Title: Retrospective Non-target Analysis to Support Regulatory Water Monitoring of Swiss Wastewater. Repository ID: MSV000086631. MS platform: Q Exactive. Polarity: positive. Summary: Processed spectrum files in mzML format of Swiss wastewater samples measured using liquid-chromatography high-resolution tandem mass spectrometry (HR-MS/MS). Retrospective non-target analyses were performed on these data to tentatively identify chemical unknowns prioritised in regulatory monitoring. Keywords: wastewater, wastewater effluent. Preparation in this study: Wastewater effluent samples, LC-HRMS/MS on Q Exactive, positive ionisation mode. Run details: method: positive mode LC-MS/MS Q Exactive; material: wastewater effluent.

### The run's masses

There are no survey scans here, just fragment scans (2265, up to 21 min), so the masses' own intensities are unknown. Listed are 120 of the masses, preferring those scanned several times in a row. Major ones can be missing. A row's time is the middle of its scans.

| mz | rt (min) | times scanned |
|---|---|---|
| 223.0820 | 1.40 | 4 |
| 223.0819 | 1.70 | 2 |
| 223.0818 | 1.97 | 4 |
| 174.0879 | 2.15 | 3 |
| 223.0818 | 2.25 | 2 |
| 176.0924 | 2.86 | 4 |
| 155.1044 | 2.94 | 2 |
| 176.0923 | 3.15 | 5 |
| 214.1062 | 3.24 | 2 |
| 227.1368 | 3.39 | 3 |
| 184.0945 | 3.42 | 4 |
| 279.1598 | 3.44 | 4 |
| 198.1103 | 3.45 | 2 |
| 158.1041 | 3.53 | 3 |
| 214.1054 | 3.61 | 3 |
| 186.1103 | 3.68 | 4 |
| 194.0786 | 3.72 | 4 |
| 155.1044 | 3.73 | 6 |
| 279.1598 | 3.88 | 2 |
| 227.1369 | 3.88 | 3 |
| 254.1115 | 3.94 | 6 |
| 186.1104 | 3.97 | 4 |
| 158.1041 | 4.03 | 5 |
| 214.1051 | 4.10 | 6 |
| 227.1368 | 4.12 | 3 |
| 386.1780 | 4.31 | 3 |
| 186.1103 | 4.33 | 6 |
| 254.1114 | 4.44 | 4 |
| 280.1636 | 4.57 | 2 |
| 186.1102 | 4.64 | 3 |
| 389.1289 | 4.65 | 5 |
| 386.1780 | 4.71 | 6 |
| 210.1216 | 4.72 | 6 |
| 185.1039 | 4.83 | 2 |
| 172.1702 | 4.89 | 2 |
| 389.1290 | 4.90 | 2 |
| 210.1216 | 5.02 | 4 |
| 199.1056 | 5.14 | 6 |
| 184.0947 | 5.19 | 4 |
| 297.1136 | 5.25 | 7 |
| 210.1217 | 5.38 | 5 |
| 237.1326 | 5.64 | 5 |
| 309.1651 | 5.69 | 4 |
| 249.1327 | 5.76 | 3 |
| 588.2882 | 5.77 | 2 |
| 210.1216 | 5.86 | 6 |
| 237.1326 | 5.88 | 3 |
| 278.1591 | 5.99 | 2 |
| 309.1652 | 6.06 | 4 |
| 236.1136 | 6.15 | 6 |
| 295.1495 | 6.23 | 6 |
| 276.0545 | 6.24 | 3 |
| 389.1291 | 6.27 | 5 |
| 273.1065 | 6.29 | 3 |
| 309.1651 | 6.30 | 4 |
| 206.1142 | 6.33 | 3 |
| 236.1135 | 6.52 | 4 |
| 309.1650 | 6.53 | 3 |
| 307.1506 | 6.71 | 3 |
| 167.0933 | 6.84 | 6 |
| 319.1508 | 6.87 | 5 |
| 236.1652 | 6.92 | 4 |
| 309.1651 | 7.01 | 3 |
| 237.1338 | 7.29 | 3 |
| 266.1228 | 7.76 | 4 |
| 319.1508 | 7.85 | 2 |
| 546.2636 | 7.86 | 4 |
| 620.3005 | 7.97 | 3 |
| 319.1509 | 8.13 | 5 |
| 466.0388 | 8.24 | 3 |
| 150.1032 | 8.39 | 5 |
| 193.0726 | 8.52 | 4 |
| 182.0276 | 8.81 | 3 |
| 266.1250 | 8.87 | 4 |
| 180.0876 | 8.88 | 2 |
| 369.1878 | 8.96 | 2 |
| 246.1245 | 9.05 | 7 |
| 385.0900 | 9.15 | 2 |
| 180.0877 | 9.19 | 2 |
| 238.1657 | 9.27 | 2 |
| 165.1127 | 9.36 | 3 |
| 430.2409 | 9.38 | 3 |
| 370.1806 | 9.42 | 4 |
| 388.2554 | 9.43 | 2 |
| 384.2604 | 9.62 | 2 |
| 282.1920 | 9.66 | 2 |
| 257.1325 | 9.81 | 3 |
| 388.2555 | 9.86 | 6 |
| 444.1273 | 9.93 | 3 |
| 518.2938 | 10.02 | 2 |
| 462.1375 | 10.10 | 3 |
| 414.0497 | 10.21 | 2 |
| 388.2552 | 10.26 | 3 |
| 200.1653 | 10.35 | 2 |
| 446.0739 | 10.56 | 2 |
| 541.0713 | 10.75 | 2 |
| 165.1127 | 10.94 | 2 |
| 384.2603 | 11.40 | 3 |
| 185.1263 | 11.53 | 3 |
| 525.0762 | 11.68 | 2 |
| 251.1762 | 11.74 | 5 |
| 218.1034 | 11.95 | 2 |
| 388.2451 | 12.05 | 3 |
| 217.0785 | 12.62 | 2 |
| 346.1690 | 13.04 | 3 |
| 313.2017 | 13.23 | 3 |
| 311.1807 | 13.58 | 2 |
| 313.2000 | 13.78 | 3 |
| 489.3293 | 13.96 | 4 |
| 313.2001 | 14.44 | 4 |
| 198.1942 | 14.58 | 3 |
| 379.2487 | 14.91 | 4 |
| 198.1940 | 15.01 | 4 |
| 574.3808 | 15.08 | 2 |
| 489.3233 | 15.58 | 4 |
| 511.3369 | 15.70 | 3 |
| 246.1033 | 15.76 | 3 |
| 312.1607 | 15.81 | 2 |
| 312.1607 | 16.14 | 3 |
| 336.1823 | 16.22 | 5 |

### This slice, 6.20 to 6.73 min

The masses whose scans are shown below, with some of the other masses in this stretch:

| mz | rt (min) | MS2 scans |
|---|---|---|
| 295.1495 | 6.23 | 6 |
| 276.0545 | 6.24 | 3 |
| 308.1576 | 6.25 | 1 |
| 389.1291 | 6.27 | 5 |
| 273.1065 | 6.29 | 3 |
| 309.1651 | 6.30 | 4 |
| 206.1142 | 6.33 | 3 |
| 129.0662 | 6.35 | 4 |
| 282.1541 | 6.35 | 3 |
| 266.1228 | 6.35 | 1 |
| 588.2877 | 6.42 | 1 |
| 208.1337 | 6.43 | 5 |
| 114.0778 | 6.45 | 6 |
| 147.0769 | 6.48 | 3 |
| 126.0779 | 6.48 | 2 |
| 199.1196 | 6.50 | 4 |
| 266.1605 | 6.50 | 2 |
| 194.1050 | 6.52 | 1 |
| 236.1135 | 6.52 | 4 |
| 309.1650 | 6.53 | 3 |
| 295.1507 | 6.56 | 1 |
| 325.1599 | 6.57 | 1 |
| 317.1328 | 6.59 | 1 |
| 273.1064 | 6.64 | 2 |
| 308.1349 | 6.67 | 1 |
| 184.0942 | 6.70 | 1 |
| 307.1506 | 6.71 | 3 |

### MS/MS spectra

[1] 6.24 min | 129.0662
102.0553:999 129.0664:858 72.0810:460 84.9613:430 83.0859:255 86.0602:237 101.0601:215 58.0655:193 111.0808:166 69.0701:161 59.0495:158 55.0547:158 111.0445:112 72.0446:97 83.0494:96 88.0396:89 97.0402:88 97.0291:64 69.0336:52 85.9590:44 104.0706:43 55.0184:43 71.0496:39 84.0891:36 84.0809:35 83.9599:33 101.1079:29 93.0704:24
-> C5H9N2O2+; most likely C5H8N2O2 as [M+H]+. No structure assigned.

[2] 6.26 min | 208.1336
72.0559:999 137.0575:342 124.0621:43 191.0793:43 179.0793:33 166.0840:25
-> Ion formula C12H18NO2+; adduct and structure open. This scan alone may not settle the call.

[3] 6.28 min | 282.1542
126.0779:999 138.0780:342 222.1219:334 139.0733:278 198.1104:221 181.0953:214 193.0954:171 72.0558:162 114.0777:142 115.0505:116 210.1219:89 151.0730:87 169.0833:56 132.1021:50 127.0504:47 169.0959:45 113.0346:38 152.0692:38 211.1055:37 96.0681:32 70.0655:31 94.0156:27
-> Small ions: 132.1021 C6H14NO2+, 115.0505 C4H7N2O2+, 72.0558 C2H6N3+.

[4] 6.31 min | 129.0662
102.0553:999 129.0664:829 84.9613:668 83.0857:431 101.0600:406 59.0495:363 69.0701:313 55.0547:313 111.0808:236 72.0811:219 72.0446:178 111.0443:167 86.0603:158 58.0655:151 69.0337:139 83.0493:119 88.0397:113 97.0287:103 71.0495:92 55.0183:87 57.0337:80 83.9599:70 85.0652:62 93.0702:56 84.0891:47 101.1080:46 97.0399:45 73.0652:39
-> C5H9N2O2+; most likely C5H8N2O2 as [M+H]+. No structure assigned.

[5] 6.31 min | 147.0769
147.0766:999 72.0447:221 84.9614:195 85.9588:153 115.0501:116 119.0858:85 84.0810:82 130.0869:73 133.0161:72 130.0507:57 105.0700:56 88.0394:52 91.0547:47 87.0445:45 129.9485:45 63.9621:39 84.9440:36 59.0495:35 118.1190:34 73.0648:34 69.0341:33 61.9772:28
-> C5H11N2O3+; most likely C5H10N2O3 as [M+H]+. No structure assigned.

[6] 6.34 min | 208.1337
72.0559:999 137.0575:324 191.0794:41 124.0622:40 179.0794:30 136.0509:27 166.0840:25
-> Ion formula C12H18NO2+; adduct and structure open. This scan alone may not settle the call.

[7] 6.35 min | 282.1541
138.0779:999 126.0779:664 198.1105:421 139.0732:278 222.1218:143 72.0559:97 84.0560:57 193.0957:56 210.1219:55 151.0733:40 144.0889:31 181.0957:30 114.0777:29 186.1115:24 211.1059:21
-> Small ions: 84.0560 C3H6N3+, 72.0559 C2H6N3+.

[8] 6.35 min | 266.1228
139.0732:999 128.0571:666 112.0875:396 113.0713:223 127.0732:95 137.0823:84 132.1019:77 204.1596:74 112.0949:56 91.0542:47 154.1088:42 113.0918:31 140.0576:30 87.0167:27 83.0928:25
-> Small ions: 137.0823 C6H9N4+, 132.1019 C6H14NO2+, 113.0713 C5H9N2O+, 112.0875 C5H10N3+.

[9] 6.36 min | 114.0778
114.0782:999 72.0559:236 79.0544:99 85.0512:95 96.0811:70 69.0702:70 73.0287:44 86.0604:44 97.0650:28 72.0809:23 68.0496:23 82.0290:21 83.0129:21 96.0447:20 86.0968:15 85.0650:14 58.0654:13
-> C3H8N5+; most likely C3H7N5 as [M+H]+. No structure assigned.

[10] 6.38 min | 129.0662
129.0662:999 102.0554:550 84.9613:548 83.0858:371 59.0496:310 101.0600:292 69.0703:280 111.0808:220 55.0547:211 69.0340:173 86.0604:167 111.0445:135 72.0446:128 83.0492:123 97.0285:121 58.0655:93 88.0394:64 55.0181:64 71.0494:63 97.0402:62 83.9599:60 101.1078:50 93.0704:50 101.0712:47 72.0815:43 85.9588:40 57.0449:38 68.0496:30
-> C5H9N2O2+; most likely C5H8N2O2 as [M+H]+. No structure assigned.

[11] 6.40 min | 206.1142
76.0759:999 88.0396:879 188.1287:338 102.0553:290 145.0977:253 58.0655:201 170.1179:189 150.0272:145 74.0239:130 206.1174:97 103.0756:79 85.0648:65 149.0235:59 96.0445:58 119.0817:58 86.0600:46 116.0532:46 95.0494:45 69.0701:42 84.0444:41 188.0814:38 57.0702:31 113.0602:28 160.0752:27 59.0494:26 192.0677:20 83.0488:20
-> Ion formula probably C7H16N3O4+.
Fragment ions: 58.0655 C3H8N+ | 69.0701 C5H9+ | 74.0239 C2H4NO2+ | 76.0759 C3H10NO+ | 84.0444 C4H6NO+ | 85.0648 C5H9O+ | 86.0600 C4H8NO+ | 88.0396 C3H6NO2+ | 95.0494 C6H7O+ | 96.0445 C5H6NO+ | 102.0553 C4H8NO2+ | 103.0756 C5H11O2+ | 119.0817 C4H11N2O2+ loss of C3H5NO2 | 145.0977 C6H13N2O2+ loss of CH3NO2

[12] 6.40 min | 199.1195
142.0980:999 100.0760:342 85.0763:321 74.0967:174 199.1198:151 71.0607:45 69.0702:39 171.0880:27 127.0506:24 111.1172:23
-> Likely Mebicar, CN1C(=O)N(C)C2C1N(C)C(=O)N2C (C8H14N4O2, [M+H]+).
Ranked candidates for C8H14N4O2 [M+H]+: Mebicar, CN1C(=O)N(C)C2C1N(C)C(=O)N2C: 70% | something else: 30%
Fragment ions: 71.0607 C3H7N2+ | 74.0967 C4H12N+ | 85.0763 C4H9N2+ | 100.0760 C5H10NO+ loss of C3H5N3O | 142.0980 C6H12N3O+ loss of C2H3NO | 199.1198 C8H15N4O2+ (precursor)

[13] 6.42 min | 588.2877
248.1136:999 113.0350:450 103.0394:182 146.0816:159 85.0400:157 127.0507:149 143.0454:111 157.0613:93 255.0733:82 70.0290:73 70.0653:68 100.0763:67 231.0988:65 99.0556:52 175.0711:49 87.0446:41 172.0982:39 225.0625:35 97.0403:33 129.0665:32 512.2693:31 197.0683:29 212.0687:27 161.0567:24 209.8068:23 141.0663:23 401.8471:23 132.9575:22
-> Small ions: 157.0613 C6H9N2O3+, 146.0816 C6H12NO3+, 143.0454 C5H7N2O3+, 127.0507 C5H7N2O2+, 113.0350 C4H5N2O2+, 103.0394 C4H7O3+, 100.0763 C5H10NO+, 99.0556 C4H7N2O+, 85.0400 C3H5N2O+, 70.0653 C4H8N+, 70.0290 C3H4NO+.

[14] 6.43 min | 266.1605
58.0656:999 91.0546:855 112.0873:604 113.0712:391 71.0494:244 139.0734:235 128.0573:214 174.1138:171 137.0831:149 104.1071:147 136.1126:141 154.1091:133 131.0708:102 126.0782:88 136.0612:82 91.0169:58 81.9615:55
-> Ion formula probably C11H24NO6+. This scan alone may not settle the call.
Fragment ions: 58.0656 C3H8N+ | 71.0494 C4H7O+ | 91.0546 C7H7+ | 104.1071 C5H14NO+ | 131.0708 C6H11O3+ | 136.0612 C4H10NO4+ | 136.1126 C9H14N+ | 137.0831 C8H11NO+• | 174.1138 C8H16NO3+ loss of C3H8O3

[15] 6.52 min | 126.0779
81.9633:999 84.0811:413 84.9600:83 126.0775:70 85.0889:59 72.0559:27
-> Ion formula probably C4H8N5+. This spectrum alone may not be enough to confirm it. Some main peaks are unassigned, so the spectrum may be mixed.

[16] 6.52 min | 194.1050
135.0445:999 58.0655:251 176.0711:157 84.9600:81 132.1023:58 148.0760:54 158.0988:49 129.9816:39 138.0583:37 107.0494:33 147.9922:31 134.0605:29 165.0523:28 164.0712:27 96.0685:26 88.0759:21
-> Small ions: 58.0655 C3H8N+.

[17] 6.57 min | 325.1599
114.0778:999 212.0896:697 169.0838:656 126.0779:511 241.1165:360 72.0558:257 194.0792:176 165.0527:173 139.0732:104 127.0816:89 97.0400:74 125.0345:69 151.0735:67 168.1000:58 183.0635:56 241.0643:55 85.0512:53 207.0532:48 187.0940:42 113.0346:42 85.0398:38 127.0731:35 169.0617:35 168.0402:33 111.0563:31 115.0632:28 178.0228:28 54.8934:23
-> Small ions: 125.0345 C5H5N2O2+, 97.0400 C4H5N2O+, 72.0558 C2H6N3+.

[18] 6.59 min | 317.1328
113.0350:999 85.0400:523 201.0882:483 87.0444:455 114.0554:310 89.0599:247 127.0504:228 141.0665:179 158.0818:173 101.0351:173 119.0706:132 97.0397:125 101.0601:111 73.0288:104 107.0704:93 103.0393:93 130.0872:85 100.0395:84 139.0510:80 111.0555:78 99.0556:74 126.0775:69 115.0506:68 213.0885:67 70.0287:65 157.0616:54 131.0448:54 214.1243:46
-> Small ions: 158.0818 C7H12NO3+, 141.0665 C6H9N2O2+, 139.0510 C6H7N2O2+, 127.0504 C5H7N2O2+, 119.0706 C5H11O3+, 115.0506 C4H7N2O2+, 114.0554 C5H8NO2+, 113.0350 C4H5N2O2+, 111.0555 C5H7N2O+, 107.0704 C4H11O3+, 103.0393 C4H7O3+, 101.0601 C5H9O2+, 101.0351 C3H5N2O2+, 100.0395 C4H6NO2+, 99.0556 C4H7N2O+, 97.0397 C4H5N2O+, 89.0599 C4H9O2+, 87.0444 C4H7O2+, 85.0400 C3H5N2O+, 73.0288 C3H5O2+, 70.0287 C3H4NO+. Commonly read as 89.0599 (polyethylene glycol unit), though other structures fit.

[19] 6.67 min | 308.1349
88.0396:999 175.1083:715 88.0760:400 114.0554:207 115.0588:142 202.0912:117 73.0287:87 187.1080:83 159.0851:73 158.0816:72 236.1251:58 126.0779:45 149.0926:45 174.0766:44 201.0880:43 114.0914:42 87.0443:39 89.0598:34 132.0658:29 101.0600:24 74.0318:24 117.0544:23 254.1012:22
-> Ion formula probably C12H22NO8+.
Fragment ions: 73.0287 C3H5O2+ | 88.0396 C3H6NO2+ | 88.0760 C4H10NO+ | 114.0554 C5H8NO2+ | 114.0914 C6H12NO+ | 158.0816 C7H12NO3+ | 174.0766 C7H12NO4+

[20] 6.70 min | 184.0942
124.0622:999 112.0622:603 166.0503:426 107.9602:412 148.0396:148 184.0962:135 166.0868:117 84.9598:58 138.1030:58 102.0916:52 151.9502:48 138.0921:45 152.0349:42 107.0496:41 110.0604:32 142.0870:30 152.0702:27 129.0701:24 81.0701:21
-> Small ions: 138.1030 C7H12N3+, 102.0916 C5H12NO+.

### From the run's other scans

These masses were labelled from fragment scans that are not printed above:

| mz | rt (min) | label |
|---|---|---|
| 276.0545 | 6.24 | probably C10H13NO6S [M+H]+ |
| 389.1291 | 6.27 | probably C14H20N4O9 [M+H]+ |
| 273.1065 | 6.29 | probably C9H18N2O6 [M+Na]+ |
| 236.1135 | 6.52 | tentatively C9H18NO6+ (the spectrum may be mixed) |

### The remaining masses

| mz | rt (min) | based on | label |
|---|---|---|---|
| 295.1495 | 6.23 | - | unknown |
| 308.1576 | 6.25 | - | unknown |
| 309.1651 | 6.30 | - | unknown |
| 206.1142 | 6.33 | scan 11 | tentatively C7H16N3O4+ |
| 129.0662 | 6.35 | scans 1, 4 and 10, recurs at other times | probably C5H8N2O2 [M+H]+ (perhaps background, or a peak's tail) |
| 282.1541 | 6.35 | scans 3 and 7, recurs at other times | unknown (perhaps background, or a peak's tail) |
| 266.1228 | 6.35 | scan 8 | unknown |
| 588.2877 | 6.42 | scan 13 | unknown |
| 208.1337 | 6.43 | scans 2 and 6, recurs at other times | probably C12H18NO2+ (perhaps background, or a peak's tail) |
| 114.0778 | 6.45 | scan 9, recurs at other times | probably C3H7N5 [M+H]+ (perhaps background, or a peak's tail) |
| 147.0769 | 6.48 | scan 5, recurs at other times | probably C5H10N2O3 [M+H]+ (perhaps background, or a peak's tail) |
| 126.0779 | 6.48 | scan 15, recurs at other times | tentatively C4H8N5+ (the spectrum may be mixed) (perhaps background, or a peak's tail) |
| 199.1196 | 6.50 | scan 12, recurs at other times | likely Mebicar, C8H14N4O2 [M+H]+ (perhaps background, or a peak's tail) |
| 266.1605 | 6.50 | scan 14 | tentatively C11H24NO6+ |
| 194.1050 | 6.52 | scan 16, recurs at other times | unknown (perhaps background, or a peak's tail) |
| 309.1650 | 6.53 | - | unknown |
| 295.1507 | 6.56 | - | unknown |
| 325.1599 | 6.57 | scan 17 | unknown |
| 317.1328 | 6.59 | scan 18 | unknown |
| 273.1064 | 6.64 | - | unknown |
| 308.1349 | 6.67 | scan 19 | tentatively C12H22NO8+ |
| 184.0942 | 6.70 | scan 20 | unknown |
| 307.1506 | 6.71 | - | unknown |